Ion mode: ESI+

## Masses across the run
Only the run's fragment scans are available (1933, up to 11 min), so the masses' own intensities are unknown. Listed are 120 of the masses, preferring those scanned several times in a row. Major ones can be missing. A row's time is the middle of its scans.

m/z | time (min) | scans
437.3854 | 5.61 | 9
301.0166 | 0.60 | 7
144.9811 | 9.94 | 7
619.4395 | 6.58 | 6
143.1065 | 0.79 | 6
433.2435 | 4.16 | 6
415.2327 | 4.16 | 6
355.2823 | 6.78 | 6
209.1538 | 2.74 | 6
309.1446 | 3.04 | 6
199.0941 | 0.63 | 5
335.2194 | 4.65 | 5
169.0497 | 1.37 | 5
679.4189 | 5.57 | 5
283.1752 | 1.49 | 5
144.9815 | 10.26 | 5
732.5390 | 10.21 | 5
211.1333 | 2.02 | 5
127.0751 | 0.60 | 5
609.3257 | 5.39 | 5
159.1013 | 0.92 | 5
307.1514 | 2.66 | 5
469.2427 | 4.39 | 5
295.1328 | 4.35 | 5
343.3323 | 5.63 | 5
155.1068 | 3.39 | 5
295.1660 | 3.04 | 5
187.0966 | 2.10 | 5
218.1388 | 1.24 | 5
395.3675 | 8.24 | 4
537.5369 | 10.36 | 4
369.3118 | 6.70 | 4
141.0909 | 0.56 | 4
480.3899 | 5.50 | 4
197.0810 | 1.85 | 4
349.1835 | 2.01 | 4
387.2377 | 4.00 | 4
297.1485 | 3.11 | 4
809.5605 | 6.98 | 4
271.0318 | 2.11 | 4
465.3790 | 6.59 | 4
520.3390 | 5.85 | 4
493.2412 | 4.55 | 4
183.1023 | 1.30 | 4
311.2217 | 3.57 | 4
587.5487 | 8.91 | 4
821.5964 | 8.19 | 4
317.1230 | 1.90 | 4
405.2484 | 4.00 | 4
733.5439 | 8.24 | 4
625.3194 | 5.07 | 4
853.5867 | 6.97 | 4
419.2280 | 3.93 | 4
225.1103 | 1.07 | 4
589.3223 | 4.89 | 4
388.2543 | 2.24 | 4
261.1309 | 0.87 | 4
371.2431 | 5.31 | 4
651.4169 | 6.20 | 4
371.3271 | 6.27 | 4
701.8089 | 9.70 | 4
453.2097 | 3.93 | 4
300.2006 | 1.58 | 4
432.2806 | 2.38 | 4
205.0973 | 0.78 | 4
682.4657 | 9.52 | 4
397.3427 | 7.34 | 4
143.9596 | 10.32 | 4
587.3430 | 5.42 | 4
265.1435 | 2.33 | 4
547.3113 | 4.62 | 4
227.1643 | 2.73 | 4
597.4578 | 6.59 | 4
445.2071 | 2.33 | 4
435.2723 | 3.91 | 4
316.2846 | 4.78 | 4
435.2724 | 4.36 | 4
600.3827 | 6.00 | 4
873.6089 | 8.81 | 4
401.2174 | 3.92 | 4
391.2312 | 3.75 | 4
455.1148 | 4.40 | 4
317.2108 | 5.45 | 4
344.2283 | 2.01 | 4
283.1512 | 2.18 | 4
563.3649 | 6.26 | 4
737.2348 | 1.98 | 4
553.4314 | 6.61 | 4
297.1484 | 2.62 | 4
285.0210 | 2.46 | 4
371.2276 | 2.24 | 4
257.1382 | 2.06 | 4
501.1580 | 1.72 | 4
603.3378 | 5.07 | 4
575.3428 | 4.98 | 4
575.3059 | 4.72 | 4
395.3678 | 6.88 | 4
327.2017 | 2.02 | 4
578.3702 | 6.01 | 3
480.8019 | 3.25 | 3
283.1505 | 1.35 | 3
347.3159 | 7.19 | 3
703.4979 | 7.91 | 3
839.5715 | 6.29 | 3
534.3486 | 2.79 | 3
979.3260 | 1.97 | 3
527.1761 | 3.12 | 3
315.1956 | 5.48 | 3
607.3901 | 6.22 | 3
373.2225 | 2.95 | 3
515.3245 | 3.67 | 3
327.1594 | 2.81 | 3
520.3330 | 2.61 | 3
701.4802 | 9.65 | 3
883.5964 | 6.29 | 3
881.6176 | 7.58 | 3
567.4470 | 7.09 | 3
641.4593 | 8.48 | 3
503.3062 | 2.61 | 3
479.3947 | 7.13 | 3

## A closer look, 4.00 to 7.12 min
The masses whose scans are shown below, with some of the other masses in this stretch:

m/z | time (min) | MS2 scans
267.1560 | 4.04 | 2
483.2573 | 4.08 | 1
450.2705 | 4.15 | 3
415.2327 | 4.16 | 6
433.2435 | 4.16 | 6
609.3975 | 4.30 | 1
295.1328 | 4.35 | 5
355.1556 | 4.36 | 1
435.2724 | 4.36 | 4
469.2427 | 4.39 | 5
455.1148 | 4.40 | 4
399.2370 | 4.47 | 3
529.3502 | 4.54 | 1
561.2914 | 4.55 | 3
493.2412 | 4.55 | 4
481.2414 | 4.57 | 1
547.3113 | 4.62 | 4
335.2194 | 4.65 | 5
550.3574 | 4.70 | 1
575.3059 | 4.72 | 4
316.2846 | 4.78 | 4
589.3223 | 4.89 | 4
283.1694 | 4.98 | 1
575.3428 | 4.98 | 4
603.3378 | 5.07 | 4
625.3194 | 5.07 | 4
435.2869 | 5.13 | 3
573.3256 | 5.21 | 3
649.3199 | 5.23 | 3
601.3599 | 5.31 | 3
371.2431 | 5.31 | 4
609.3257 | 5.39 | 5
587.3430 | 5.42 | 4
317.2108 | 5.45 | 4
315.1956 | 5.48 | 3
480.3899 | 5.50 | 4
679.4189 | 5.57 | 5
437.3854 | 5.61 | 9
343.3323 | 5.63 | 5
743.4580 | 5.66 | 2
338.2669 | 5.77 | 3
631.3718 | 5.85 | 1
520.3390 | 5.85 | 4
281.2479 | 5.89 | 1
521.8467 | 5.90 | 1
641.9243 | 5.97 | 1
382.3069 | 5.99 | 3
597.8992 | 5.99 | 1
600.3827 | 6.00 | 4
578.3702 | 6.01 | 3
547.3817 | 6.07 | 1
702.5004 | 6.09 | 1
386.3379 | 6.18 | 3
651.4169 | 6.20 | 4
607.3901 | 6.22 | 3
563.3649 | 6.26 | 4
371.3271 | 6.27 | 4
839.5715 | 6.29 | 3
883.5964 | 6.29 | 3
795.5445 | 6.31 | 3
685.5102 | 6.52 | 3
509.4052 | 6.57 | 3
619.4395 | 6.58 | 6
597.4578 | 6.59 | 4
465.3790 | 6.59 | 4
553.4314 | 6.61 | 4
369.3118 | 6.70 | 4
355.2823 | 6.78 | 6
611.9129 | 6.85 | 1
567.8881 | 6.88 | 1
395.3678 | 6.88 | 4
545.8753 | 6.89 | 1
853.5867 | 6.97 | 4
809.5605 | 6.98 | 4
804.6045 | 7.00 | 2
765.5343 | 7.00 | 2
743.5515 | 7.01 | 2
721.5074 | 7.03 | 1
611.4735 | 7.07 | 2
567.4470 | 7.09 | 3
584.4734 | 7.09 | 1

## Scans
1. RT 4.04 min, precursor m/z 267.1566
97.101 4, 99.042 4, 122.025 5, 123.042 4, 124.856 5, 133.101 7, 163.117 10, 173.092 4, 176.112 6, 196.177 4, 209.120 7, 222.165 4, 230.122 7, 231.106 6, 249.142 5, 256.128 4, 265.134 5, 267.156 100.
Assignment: Tentative composition C13H24NaO4+. The call may need more than this one scan.

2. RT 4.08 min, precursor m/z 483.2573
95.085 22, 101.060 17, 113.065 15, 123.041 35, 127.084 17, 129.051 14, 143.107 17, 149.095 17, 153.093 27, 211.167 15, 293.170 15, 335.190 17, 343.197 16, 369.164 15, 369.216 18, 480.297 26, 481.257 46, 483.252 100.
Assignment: Low-mass fragments fit 143.107 C8H15O2+, 101.060 C5H9O2+, 95.085 C7H11+.

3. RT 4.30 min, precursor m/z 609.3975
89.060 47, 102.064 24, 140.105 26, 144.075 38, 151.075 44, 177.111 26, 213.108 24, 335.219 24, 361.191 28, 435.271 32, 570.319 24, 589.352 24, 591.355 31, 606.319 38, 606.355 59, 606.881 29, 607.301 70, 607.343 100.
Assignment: Tentative composition C34H57O9+. This scan alone may not settle the call. Much of the strong signal is not assigned to this ion.

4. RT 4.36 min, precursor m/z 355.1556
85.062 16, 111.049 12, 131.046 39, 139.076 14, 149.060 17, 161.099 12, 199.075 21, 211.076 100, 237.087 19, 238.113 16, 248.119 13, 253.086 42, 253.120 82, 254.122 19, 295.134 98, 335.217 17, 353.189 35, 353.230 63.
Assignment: Neutral losses: C2H4O2 to 295.134. Low-mass fragments fit 139.076 C8H11O2+.

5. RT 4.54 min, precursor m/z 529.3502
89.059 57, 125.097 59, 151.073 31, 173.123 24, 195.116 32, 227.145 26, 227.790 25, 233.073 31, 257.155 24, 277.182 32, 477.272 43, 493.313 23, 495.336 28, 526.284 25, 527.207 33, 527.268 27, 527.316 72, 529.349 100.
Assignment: Low-mass fragments fit 125.097 C8H13O+.

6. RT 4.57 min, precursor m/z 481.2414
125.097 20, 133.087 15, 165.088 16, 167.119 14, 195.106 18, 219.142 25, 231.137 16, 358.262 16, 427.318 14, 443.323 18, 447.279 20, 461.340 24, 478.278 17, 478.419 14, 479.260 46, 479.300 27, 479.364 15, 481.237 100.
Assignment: Low-mass fragments fit 125.097 C8H13O+.

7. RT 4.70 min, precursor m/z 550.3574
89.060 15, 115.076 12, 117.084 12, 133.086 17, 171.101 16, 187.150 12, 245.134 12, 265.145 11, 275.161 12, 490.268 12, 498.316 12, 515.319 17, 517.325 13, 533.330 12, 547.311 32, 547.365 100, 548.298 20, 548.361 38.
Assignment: Tentative composition C27H52NO10+. Another ion of the same compound would help confirm this.

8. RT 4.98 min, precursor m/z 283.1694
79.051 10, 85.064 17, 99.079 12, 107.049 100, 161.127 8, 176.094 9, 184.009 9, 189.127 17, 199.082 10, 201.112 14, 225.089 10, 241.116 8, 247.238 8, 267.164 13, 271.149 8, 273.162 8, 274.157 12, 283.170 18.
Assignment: Tentative composition C19H23O2+.
Assigned peaks: 85.064 C5H9O+; 107.049 C7H7O+; 189.127 C13H17O+ (C6H6O lost); 283.170 C19H23O2+ precursor

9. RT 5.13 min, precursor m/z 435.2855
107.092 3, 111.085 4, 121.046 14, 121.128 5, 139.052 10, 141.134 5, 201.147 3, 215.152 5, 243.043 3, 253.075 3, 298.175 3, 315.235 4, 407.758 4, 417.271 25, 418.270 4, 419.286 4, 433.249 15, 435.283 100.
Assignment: Tentative composition C24H39N2O5+. This scan alone may not settle the call.

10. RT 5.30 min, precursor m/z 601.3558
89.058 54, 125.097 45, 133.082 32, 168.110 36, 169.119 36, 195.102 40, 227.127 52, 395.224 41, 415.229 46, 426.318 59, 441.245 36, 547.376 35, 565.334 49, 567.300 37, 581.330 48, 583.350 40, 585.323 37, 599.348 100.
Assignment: Tentative composition C27H49N6O9+. The call may need more than this one scan.
Assigned peaks: 125.097 C8H13O+; 169.119 C6H13N6+; 195.102 C11H15O3+; 227.127 C12H19O4+; 395.224 C14H31N6O7+; 415.229 C17H31N6O6+; 426.318 C19H44N3O7+; 441.245 C19H33N6O6+; 565.334 C27H45N6O7+ (2 H2O lost); 585.323 C26H45N6O9+ (CH4 lost)

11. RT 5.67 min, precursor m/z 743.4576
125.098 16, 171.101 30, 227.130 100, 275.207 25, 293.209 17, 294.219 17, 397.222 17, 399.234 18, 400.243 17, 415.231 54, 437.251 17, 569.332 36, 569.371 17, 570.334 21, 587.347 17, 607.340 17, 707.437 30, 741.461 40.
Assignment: Neutral losses: 2 H2O to 707.437.

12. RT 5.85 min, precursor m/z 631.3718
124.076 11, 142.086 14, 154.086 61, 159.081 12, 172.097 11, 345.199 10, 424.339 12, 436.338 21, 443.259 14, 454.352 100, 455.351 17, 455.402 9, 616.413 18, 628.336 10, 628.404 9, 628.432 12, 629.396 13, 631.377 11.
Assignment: Low-mass fragments fit 172.097 C8H14NO3+, 142.086 C7H12NO2+, 124.076 C7H10NO+.

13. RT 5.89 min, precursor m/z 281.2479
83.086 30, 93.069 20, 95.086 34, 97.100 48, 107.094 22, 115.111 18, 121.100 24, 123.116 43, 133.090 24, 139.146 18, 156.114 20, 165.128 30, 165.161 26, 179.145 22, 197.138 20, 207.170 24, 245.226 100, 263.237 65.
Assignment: Composition C18H33O2+; not identified further.

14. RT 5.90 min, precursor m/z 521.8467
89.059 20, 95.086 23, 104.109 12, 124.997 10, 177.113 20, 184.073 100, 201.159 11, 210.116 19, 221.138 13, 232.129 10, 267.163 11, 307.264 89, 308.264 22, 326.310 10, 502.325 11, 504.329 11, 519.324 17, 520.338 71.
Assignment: Low-mass fragments fit 89.059 C4H9O2+.

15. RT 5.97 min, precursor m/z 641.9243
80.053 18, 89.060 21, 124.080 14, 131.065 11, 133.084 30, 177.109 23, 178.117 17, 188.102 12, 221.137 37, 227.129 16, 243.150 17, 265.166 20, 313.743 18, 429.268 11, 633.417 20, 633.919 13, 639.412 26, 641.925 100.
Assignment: Low-mass fragments fit 89.060 C4H9O2+.

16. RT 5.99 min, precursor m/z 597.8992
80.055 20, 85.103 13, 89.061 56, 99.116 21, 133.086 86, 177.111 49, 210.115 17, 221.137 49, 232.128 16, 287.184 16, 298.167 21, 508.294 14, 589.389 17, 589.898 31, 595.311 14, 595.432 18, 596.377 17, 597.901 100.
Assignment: Low-mass fragments fit 99.116 C7H15+.

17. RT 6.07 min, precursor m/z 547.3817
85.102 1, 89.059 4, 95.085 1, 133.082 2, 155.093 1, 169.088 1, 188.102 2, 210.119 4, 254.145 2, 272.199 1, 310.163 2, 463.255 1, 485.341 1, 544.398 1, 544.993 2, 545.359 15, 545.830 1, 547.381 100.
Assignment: Composition C27H56NaO9+; not identified further. Another ion of the same compound would help confirm this.

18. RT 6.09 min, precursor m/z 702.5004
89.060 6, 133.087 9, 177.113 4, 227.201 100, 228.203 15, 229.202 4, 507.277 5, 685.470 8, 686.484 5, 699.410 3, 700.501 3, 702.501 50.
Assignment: Likely CCCCCCCCCCCC(=O)OCCOCCOCCOCCOCCOCCOCCOCCOCCOCCOCCO or a close isomer (C34H68O13, [M+NH4]+). Likely class: Fatty Acyls.
Assigned peaks: 89.060 C4H9O2+; 227.201 C14H27O2+; 685.470 C34H69O13+ (NH3 lost); 702.501 C34H72NO13+ precursor

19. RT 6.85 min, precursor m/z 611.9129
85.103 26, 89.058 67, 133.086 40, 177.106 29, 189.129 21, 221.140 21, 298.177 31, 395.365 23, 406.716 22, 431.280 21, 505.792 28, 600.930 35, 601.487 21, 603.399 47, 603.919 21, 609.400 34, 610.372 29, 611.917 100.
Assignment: No confident match or formula.

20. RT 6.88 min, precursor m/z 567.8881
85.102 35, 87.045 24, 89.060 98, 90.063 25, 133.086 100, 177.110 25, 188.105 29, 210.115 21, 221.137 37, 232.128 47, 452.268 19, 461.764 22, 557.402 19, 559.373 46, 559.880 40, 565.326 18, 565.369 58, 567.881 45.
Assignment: Low-mass fragments fit 89.060 C4H9O2+, 87.045 C4H7O2+.

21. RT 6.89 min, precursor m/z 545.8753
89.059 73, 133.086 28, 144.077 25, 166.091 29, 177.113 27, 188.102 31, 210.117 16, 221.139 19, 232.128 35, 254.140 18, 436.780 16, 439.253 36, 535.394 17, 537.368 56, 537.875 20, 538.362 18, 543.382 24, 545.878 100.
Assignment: Low-mass fragments fit 89.059 C4H9O2+.

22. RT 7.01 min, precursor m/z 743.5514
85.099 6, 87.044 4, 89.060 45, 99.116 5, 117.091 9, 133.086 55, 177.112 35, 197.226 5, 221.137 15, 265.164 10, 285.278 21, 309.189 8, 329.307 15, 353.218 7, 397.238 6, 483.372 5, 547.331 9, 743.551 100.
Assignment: Likely formula C38H78O13 ([M+H]+, ion C38H79O13+).
Ranked candidates for C38H78O13 [M+H]+: CCCCCCCCCCCCCCOCCOCCOCCOCCOCCOCCOCCOCCOCCOCCOCCOCCO: 46%; something else: 54%
Assigned peaks: 87.044 C4H7O2+; 89.060 C4H9O2+; 99.116 C7H15+; 117.091 C6H13O2+; 197.226 C14H29+; 221.137 C10H21O5+; 265.164 C12H25O6+; 285.278 C18H37O2+; 309.189 C14H29O7+; 353.218 C16H33O8+; 397.238 C25H33O4+; 547.331 C24H51O13+; 743.551 C38H79O13+ precursor

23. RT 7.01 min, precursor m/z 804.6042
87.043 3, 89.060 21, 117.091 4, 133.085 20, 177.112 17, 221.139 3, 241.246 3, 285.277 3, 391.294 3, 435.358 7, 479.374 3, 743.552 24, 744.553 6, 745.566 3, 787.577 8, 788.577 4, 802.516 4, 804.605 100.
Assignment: Likely formula C40H82O14 ([M+NH4]+, ion C40H86NO14+). This scan alone may not settle the call.
Ranked candidates for C40H82O14 [M+NH4]+: CCCCCCCCCCCCCCOCCOCCOCCOCCOCCOCCOCCOCCOCCOCCOCCOCCOCCO: 23%; something else: 77%
Assigned peaks: 87.043 C4H7O2+; 89.060 C4H9O2+; 117.091 C6H13O2+; 221.139 C10H21O5+; 743.552 C38H79O13+ (C2H7NO lost); 787.577 C40H83O14+ (NH3 lost); 804.605 C40H86NO14+ precursor

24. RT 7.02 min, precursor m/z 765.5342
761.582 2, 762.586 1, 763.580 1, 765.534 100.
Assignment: Appears at about the same time as scan 22, and the two masses fit one molecule, C38H78O13, as [M+H]+ there and [M+Na]+ here. The ion is then C38H78NaO13+.

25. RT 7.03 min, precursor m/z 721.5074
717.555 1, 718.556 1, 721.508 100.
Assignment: Composition C36H74NaO12+; not identified further. Another ion of the same compound would help confirm this.

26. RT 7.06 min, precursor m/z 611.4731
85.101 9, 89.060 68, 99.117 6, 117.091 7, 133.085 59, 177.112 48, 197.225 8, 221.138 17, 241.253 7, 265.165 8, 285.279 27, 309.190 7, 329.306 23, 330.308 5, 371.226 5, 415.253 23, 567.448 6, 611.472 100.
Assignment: Likely CCCCCCCCCCCCCCOCCOCCOCCOCCOCCOCCOCCOCCOCCO or a close isomer (C32H66O10, [M+H]+). Likely class: Organooxygen compounds.
Assigned peaks: 85.101 C6H13+; 89.060 C4H9O2+; 99.117 C7H15+; 117.091 C6H13O2+; 221.138 C10H21O5+; 241.253 C16H33O+; 265.165 C12H25O6+; 285.279 C18H37O2+; 309.190 C14H29O7+; 329.306 C20H41O3+; 371.226 C16H35O9+; 415.253 C18H39O10+; 567.448 C30H63O9+ (C2H4O lost); 611.472 C32H67O10+ precursor

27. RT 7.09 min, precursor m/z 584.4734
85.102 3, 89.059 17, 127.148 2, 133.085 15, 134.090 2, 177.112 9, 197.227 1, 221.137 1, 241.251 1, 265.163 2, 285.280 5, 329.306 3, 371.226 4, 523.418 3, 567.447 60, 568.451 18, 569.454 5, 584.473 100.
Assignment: [M+NH4]+ of C30H62O9; a weak lead is CCCCCCCCCCCCCCOCCOCCOCCOCCOCCOCCOCCOCCO or something close to it. Likely class: Organooxygen compounds.
Assigned peaks: 85.102 C6H13+; 89.059 C4H9O2+; 285.280 C18H37O2+; 371.226 C16H35O9+; 523.418 C28H59O8+ (C2H7NO lost); 567.447 C30H63O9+ (NH3 lost); 584.473 C30H66NO9+ precursor

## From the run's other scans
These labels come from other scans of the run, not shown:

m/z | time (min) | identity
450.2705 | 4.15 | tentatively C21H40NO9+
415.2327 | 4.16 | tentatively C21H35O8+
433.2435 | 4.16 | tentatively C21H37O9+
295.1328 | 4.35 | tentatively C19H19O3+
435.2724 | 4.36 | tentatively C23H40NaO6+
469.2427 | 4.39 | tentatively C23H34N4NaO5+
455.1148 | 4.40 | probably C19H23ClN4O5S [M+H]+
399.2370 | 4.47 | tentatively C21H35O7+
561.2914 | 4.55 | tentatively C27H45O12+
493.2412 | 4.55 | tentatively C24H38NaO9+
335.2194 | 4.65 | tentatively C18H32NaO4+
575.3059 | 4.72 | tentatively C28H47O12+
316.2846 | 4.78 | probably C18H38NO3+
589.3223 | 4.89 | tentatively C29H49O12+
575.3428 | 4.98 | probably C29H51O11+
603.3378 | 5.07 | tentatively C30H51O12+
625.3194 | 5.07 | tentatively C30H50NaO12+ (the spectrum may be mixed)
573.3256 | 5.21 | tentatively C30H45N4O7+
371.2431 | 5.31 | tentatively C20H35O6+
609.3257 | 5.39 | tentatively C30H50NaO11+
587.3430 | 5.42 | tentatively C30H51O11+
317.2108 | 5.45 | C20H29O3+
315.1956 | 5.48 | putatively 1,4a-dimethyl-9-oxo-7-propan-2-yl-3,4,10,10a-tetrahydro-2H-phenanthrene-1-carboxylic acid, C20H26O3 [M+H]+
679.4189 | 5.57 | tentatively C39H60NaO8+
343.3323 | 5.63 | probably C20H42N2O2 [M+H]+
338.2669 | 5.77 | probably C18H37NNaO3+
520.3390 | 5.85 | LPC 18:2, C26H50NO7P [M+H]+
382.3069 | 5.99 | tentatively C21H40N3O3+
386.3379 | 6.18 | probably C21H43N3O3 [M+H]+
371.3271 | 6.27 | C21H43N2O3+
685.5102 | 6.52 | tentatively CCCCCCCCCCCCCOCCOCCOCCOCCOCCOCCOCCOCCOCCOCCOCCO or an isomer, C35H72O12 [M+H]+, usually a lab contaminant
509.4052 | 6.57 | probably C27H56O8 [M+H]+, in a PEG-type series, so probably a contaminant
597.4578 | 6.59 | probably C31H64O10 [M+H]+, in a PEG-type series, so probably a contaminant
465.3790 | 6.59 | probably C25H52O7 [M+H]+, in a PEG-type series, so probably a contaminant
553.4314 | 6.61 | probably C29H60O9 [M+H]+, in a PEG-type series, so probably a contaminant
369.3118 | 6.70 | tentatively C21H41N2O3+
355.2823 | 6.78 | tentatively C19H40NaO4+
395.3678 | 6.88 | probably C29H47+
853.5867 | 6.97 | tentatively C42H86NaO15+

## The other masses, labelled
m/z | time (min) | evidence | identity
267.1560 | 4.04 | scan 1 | tentatively C13H24NaO4+
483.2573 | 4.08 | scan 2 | unlabelled
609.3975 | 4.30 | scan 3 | tentatively C34H57O9+ (the spectrum may be mixed)
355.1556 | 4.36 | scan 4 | unlabelled
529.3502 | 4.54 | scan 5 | unlabelled
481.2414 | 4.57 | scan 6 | unlabelled
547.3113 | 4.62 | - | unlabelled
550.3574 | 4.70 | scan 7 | tentatively C27H52NO10+
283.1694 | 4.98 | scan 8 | tentatively C19H23O2+
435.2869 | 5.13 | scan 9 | tentatively C24H39N2O5+
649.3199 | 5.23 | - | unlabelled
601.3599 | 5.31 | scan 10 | tentatively C27H49N6O9+
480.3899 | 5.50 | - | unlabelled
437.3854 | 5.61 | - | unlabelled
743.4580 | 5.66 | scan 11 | unlabelled
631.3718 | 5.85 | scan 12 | unlabelled
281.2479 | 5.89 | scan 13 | probably C18H33O2+
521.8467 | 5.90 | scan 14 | unlabelled
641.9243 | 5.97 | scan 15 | unlabelled
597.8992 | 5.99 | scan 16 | unlabelled
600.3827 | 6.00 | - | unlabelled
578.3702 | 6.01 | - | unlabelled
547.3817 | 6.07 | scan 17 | probably C27H56NaO9+
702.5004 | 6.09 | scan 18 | likely CCCCCCCCCCCC(=O)OCCOCCOCCOCCOCCOCCOCCOCCOCCOCCOCCO or an isomer, C34H68O13 [M+NH4]+, usually a lab contaminant
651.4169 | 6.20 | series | likely an ethoxylated polymer, one of a series 44.026 Da apart in neutral mass
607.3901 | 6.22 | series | likely an ethoxylated polymer, one of a series 44.026 Da apart in neutral mass
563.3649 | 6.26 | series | likely an ethoxylated polymer, one of a series 44.026 Da apart in neutral mass
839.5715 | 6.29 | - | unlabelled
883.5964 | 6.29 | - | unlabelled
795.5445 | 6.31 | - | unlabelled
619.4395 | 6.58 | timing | probably [M+Na]+ of the molecule that gives 597.4578 (C31H64O10), in a PEG-type series, so probably a contaminant
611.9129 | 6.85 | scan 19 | unlabelled
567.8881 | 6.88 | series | likely an ethoxylated polymer, one of a series 44.026 Da apart in neutral mass
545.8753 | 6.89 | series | likely an ethoxylated polymer, one of a series 44.026 Da apart in neutral mass
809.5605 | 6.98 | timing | probably [M+Na]+ of the molecule that gives 804.6045 (C40H82O14), in a PEG-type series, so probably a contaminant
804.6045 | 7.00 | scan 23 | probably C40H82O14 [M+NH4]+, in a PEG-type series, so probably a contaminant
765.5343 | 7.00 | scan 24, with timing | probably [M+Na]+ of the molecule that gives 743.5515 (C38H78O13), in a PEG-type series, so probably a contaminant
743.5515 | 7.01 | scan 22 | probably C38H78O13 [M+H]+, in a PEG-type series, so probably a contaminant
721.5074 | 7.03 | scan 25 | probably C36H74NaO12+
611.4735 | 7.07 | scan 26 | likely CCCCCCCCCCCCCCOCCOCCOCCOCCOCCOCCOCCOCCOCCO or an isomer, C32H66O10 [M+H]+, usually a lab contaminant
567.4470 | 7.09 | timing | probably [M+H]+ of the molecule that gives 584.4734 (tentatively CCCCCCCCCCCCCCOCCOCCOCCOCCOCCOCCOCCOCCO or an isomer), usually a lab contaminant
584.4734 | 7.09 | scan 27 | tentatively CCCCCCCCCCCCCCOCCOCCOCCOCCOCCOCCOCCOCCO or an isomer, C30H62O9 [M+NH4]+, usually a lab contaminant

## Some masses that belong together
- At 6.59 min, 2 masses probably come from one molecule, C31H64O10, in a PEG-type series, so probably a contaminant: 597.4578 [M+H]+ and 619.4395 [M+Na]+.
- At 7.00 min, 2 masses probably come from one molecule, C40H82O14, in a PEG-type series, so probably a contaminant: 804.6045 [M+NH4]+ and 809.5605 [M+Na]+.
- At 7.01 min, 2 masses probably come from one molecule, C38H78O13, in a PEG-type series, so probably a contaminant: 743.5515 [M+H]+ and 765.5343 [M+Na]+.
- At 7.09 min, 2 masses probably come from one molecule, tentatively CCCCCCCCCCCCCCOCCOCCOCCOCCOCCOCCOCCOCCO or an isomer (C30H62O9), usually a lab contaminant: 584.4734 [M+NH4]+ and 567.4470 [M+H]+.